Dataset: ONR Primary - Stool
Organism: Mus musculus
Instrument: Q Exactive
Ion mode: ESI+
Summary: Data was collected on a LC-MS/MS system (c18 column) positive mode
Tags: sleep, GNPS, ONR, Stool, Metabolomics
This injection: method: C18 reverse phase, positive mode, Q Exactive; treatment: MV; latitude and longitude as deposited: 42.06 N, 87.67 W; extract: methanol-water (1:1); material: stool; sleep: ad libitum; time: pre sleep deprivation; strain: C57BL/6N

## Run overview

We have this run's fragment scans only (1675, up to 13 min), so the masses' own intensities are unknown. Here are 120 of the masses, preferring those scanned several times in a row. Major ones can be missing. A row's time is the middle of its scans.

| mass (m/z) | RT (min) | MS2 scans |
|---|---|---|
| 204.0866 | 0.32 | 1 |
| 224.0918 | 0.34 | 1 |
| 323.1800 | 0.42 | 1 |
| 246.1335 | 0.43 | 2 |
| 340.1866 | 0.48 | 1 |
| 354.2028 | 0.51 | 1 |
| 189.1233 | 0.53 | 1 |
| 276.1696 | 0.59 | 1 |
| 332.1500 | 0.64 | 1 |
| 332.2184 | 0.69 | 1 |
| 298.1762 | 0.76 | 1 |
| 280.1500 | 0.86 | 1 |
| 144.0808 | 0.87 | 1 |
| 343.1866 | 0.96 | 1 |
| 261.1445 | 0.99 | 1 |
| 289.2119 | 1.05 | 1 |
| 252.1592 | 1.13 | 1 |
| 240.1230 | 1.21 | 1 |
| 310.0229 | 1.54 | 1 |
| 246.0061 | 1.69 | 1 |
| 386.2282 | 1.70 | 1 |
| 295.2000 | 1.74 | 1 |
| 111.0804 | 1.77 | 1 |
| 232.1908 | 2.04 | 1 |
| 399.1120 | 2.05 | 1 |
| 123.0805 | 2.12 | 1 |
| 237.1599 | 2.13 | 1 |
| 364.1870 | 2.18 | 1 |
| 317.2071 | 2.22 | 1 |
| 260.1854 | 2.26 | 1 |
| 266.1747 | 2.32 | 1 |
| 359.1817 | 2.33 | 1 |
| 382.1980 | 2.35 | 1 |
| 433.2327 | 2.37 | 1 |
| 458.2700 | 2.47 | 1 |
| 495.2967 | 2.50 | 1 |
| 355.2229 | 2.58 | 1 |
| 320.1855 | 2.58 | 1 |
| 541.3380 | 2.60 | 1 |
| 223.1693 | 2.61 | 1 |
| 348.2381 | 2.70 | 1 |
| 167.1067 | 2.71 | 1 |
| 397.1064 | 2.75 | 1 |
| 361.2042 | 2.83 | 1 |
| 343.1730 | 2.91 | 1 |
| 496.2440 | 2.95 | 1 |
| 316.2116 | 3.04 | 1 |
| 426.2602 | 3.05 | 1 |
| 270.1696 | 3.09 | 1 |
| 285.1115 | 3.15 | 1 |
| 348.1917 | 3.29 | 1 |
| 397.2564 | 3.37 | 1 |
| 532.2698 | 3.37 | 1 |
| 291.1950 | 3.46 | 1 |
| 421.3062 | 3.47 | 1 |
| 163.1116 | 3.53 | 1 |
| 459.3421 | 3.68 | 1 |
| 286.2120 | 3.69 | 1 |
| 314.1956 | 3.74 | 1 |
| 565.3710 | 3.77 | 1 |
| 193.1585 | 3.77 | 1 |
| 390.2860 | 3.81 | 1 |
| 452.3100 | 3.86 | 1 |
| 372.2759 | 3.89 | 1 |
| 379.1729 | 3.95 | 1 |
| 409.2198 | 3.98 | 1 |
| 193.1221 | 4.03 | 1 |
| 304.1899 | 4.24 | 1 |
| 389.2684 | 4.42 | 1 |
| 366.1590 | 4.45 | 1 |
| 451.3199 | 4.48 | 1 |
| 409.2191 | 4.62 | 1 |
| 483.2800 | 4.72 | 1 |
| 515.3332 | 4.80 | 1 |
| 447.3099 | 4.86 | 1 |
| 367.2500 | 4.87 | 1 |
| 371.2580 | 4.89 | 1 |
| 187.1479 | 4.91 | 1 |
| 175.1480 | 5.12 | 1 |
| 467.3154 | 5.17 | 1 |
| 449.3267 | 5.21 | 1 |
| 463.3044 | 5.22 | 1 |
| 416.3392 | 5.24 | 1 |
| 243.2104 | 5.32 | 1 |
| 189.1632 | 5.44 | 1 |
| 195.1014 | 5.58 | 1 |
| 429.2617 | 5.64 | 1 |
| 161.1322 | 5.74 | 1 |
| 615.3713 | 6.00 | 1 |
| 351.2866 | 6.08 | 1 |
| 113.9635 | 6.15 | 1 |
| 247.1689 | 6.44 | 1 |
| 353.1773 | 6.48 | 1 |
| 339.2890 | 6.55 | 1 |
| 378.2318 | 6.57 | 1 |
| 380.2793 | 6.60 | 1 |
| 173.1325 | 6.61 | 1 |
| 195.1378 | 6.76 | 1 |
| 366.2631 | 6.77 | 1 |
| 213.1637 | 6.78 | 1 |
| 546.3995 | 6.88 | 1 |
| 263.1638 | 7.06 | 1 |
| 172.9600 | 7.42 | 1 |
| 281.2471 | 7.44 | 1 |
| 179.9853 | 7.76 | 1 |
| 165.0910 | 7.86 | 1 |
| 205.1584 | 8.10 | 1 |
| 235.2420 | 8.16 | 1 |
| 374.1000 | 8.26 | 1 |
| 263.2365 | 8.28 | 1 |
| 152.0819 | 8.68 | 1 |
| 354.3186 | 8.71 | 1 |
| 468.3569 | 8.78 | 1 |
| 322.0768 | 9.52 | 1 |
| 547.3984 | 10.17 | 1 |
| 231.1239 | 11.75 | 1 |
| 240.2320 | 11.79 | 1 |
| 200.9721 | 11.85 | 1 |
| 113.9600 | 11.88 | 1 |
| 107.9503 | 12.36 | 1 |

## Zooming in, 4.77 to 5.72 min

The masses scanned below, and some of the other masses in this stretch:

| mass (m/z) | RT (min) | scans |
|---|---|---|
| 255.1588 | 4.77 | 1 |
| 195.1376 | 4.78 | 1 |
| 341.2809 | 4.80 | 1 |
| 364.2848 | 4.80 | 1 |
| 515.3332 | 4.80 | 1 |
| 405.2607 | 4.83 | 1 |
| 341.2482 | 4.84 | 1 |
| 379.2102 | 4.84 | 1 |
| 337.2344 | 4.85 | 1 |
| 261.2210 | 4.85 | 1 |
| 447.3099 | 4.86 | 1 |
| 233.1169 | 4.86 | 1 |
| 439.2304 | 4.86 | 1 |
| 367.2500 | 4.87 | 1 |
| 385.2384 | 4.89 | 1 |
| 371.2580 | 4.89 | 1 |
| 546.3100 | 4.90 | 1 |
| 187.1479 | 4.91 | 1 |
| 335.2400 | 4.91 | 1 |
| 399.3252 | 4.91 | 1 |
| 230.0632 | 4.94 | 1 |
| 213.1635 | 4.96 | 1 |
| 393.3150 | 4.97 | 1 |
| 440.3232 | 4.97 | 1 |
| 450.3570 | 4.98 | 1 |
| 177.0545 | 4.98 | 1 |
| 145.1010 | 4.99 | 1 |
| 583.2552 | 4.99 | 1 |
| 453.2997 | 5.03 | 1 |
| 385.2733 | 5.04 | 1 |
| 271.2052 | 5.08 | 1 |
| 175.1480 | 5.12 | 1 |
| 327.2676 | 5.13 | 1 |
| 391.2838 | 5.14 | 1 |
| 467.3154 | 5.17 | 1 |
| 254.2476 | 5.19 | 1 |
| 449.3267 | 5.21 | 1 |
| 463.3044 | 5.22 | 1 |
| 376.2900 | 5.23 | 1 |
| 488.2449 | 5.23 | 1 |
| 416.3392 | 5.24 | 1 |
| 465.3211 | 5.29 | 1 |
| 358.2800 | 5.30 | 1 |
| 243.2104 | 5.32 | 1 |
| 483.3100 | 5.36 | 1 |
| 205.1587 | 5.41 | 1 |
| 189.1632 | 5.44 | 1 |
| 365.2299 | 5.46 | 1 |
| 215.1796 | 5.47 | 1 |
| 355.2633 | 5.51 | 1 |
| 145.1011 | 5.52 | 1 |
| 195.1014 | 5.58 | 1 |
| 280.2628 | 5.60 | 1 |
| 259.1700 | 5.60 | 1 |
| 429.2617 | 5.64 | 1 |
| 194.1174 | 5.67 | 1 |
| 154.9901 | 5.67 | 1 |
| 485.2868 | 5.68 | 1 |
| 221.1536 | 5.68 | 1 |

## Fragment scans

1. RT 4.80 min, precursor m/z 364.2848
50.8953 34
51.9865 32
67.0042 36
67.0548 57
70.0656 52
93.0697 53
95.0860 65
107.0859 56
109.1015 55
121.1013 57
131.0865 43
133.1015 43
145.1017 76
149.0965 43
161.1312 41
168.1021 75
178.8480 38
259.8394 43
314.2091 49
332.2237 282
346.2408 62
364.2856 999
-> Assigned ions: 168.1021 C9H14NO2+, 145.1017 C11H13+, 121.1013 C9H13+, 107.0859 C8H11+, 95.0860 C7H11+, 67.0548 C5H7+. Tentative composition C22H38NO3+.

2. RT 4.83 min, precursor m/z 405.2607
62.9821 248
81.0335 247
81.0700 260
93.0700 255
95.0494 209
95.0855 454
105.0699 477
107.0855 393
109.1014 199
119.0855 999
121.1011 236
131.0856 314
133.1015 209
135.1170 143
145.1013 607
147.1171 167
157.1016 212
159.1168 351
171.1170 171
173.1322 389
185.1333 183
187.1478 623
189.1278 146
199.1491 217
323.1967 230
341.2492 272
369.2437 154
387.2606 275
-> Tentative composition C22H38NaO5+. This scan alone may not settle the call.

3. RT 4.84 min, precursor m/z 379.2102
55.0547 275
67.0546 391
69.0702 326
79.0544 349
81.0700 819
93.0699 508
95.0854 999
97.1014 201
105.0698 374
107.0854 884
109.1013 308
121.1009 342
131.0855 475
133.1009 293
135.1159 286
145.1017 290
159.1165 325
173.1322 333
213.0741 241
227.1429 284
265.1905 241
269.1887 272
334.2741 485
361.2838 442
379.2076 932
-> Tentative composition C21H31O6+. This scan alone may not settle the call.

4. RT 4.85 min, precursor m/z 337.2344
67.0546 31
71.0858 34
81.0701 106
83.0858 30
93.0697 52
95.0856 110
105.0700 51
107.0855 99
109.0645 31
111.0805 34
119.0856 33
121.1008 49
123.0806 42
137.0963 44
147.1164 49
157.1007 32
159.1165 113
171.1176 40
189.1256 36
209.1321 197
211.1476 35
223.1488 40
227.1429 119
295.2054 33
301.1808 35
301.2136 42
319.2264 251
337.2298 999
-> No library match. No formula scored well. Mass differences fit 2 H2O to 301.2136. Small ions: 107.0855 C8H11+, 105.0700 C8H9+, 95.0856 C7H11+, 93.0697 C7H9+, 81.0701 C6H9+.

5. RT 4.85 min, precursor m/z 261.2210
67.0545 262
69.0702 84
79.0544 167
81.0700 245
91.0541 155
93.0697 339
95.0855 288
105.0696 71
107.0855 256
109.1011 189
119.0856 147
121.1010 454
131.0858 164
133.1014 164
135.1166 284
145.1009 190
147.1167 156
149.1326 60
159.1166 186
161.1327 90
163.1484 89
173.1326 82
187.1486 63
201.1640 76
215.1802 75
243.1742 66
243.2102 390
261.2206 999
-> Fragment formulas: 243.2102 C18H27+, 121.1010 C9H13+, 95.0855 C7H11+, 93.0697 C7H9+. Tentatively the lipid FA 18:3 (C18H30O2, [M+H-H2O]+).

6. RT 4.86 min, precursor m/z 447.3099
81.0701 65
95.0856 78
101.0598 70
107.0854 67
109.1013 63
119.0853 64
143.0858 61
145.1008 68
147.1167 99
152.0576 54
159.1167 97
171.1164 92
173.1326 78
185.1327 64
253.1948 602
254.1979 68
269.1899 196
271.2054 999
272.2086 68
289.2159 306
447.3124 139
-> Assigned ions: 271.2054 C19H27O+, 253.1948 C19H25+. Likely formula C27H42O5 ([M+H]+, ion C27H43O5+). Class: Steroids and steroid derivatives.

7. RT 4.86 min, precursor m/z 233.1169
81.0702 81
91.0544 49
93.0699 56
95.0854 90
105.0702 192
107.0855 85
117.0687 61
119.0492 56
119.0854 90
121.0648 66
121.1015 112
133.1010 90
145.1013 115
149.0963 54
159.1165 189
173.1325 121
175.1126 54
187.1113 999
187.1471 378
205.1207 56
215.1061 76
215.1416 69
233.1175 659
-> Fragments: 187.1113 C13H15O+, 159.1165 C12H15+, 145.1013 C11H13+, 105.0702 C8H9+. Likely formula C14H16O3 ([M+H]+, ion C14H17O3+).

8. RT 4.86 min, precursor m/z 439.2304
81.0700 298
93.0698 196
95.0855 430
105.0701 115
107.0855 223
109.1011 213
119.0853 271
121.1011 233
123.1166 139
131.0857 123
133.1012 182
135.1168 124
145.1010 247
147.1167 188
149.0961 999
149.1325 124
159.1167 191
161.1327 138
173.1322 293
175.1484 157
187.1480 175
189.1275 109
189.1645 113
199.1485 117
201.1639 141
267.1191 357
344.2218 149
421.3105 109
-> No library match. Candidate ion formulas, none certain: C21H36NaO8+ 0.10. Small ions: 173.1322 C13H17+, 149.0961 C10H13O+, 119.0853 C9H11+, 95.0855 C7H11+, 81.0700 C6H9+.

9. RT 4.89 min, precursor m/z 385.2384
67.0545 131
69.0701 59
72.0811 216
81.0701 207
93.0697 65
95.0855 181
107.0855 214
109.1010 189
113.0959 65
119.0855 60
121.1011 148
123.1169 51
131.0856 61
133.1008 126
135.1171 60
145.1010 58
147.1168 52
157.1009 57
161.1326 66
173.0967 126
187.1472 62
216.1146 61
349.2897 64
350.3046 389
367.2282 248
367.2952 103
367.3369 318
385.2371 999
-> Composition C24H33O4+; not identified further. Class: Steroids and steroid derivatives. This scan alone may not settle the call.
Possible structures (probability):
- Dehydrocholic acid, CC(CCC(=O)O)C1CCC2C3C(=O)CC4CC(=O)CCC4(C)C3CC(=O)C12C as [M+H-H2O]+ (0.29)
- CC(CCC(=O)O)C1CCC2C3C=CC4=CC(=O)C5OC5C4(C)C3CCC12C as [M+H]+ (0.04)
- something else (0.67)

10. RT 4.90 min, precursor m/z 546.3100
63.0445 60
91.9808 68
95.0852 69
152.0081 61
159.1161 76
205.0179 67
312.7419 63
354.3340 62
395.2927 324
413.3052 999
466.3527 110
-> Assigned product ions: 466.3527 C27H48NO5+, 159.1161 C12H15+, 95.0852 C7H11+, 63.0445 C2H7O2+. Tentative composition C27H48NO8S+.

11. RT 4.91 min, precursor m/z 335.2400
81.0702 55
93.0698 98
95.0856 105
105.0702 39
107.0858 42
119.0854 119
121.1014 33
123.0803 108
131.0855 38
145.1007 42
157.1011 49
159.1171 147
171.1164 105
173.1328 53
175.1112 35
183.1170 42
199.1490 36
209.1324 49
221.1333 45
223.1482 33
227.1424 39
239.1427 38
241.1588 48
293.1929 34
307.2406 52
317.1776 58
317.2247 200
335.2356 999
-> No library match. No formula scored well. Mass differences fit C3H6 to 293.1929. Small ions: 159.1171 C12H15+, 123.0803 C8H11O+, 119.0854 C9H11+, 95.0856 C7H11+, 93.0698 C7H9+.

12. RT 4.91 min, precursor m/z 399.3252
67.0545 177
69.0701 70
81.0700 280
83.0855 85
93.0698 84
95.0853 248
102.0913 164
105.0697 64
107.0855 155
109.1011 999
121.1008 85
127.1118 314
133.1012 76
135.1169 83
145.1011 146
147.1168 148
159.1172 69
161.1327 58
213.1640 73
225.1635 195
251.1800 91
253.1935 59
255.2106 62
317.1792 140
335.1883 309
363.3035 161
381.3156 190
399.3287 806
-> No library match. No formula scored well. Mass differences fit H2O to 381.3156, 2 H2O to 363.3035. Small ions: 127.1118 C8H15O+, 109.1011 C8H13+, 95.0853 C7H11+, 81.0700 C6H9+, 67.0545 C5H7+.

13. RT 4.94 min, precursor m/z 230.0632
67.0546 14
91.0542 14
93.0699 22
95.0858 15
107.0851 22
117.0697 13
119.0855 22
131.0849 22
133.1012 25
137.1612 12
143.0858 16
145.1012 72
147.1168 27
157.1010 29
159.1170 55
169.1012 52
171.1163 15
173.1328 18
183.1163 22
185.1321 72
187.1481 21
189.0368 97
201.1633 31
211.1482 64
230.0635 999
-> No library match. No formula scored well. Small ions: 143.0858 C11H11+, 131.0849 C10H11+, 117.0697 C9H9+, 91.0542 C7H7+.

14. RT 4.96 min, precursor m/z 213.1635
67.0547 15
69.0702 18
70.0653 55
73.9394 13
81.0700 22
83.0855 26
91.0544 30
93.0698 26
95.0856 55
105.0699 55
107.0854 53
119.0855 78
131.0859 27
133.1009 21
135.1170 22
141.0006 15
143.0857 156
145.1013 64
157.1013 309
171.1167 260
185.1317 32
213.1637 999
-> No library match. No formula scored well. Mass differences fit C2H4 to 185.1317, C3H6 to 171.1167, C4H8 to 157.1013, C5H8 to 145.1013. Small ions: 171.1167 C13H15+, 157.1013 C12H13+, 145.1013 C11H13+, 143.0857 C11H11+, 119.0855 C9H11+.

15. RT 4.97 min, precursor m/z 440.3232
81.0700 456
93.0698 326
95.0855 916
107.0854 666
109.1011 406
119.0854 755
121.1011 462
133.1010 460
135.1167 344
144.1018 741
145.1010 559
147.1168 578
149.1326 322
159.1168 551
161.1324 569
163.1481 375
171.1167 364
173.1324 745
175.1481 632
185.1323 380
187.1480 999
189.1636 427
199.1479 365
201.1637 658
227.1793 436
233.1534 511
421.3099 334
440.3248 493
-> Composition C29H43O3+; not identified further. The selected precursor is its M+1 isotope peak.

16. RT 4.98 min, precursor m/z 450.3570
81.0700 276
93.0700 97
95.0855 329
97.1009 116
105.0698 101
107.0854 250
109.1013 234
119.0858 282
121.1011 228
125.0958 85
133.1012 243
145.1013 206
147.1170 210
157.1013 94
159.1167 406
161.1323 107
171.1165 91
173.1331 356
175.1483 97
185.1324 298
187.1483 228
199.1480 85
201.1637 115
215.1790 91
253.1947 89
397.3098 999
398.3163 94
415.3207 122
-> Fragment formulas: 397.3098 C27H41O2+, 173.1331 C13H17+, 159.1167 C12H15+, 95.0855 C7H11+. Level 3: related to the [M+NH4]+ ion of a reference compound, CCC1C(O)C2C(CC(O)C3(C)C(C(C)CC(C)C(=O)O)CCC23)C2(C)CCC(O)CC12, with -H2O (-18.0106 Da). 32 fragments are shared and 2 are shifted. Ion formula C27H48NO4+. The formula is firmer than the structure.

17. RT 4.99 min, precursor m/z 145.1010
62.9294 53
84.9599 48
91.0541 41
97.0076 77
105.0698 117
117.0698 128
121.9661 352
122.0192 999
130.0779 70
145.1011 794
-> Composition C11H13+; not identified further. This scan alone may not settle the call. Much of the strong signal is not assigned to this ion.

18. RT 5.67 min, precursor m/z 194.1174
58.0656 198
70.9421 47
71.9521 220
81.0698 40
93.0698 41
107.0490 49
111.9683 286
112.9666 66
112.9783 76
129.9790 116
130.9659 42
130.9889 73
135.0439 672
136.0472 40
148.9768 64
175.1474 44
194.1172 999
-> Peaks explained: 135.0439 C8H7O2+, 107.0490 C7H7O+, 58.0656 C3H8N+. Likely formula C11H16NO2 ([M]+, ion C11H16NO2+).
Possible structures for C11H16NO2 [M]+ (probability):
- (4-carboxyphenyl)methyl-trimethylazanium, C[N+](C)(C)Cc1ccc(C(=O)O)cc1 (0.48)
- (3-carboxyphenyl)methyl-trimethylazanium, C[N+](C)(C)Cc1cccc(C(=O)O)c1 (0.03)
- something else (0.49)

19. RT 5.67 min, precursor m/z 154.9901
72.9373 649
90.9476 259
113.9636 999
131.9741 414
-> Likely inorganic or metal-containing ion.

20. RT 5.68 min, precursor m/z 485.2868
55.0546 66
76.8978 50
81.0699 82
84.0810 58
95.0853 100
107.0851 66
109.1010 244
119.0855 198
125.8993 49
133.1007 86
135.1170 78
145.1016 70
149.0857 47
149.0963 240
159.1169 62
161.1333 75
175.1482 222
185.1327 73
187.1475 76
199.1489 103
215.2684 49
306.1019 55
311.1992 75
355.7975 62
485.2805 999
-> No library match. No formula scored well. Small ions: 149.0963 C10H13O+, 133.1007 C10H13+, 119.0855 C9H11+, 109.1010 C8H13+, 95.0853 C7H11+.

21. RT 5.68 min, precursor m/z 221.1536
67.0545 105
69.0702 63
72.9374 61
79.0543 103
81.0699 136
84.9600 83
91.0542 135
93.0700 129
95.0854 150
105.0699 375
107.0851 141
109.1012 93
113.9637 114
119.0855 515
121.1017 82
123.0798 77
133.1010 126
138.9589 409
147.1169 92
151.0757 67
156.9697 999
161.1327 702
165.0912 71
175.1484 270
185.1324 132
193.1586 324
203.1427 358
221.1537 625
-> Likely formula C14H20O2 ([M+H]+, ion C14H21O2+).

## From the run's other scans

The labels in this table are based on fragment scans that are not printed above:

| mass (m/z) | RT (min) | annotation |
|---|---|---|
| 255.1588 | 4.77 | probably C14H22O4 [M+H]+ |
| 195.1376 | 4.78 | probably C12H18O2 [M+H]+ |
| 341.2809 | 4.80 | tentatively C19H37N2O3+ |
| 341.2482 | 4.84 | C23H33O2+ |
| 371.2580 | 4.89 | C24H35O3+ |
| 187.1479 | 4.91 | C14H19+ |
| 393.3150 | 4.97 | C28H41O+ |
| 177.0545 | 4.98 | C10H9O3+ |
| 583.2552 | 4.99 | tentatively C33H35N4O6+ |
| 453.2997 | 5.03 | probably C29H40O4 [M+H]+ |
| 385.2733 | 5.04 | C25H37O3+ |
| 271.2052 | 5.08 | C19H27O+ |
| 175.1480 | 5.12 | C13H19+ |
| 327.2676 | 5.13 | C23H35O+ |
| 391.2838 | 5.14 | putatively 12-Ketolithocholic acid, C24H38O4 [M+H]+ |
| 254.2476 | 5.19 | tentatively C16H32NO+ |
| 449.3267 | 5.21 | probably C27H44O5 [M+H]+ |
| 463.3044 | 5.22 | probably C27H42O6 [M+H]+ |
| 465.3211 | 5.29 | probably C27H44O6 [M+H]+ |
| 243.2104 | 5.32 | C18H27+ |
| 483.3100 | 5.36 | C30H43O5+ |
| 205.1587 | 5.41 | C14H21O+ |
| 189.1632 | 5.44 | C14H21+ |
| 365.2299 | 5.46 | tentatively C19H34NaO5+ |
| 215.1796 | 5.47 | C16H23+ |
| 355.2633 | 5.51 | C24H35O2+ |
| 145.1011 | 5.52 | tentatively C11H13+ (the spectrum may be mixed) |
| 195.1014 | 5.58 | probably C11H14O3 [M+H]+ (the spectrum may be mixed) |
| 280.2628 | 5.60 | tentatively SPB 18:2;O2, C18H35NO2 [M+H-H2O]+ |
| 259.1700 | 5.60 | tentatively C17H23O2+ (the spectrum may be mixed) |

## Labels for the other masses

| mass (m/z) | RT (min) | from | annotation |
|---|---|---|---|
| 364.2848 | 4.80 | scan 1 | tentatively C22H38NO3+ |
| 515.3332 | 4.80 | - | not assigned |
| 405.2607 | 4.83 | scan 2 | tentatively C22H38NaO5+ |
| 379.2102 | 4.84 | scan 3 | tentatively C21H31O6+ |
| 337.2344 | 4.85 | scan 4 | not assigned |
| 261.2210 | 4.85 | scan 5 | tentatively FA 18:3, C18H30O2 [M+H-H2O]+ |
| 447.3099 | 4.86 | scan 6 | probably C27H42O5 [M+H]+ |
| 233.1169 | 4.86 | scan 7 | probably C14H16O3 [M+H]+ |
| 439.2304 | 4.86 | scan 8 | not assigned |
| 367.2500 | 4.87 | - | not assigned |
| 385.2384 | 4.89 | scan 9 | probably C24H33O4+ |
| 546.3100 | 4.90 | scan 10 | tentatively C27H48NO8S+ |
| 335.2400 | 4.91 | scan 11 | not assigned |
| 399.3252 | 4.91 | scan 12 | not assigned |
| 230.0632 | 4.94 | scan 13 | not assigned |
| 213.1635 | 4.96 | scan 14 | not assigned |
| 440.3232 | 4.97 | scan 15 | perhaps an isotope peak of C29H43O3+ |
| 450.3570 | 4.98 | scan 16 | C27H48NO4+ |
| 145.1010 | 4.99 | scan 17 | probably C11H13+ (the spectrum may be mixed) |
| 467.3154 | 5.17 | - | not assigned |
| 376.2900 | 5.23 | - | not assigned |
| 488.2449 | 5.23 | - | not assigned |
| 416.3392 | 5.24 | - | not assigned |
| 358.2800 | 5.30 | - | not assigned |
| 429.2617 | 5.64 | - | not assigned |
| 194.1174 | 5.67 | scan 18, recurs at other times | probably C11H16NO2 [M]+ (perhaps background, or a peak's tail) |
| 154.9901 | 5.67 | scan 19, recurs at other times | probably an inorganic or metal-containing ion (perhaps background, or a peak's tail) |
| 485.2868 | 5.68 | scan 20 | not assigned |
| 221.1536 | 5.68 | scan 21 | probably C14H20O2 [M+H]+ |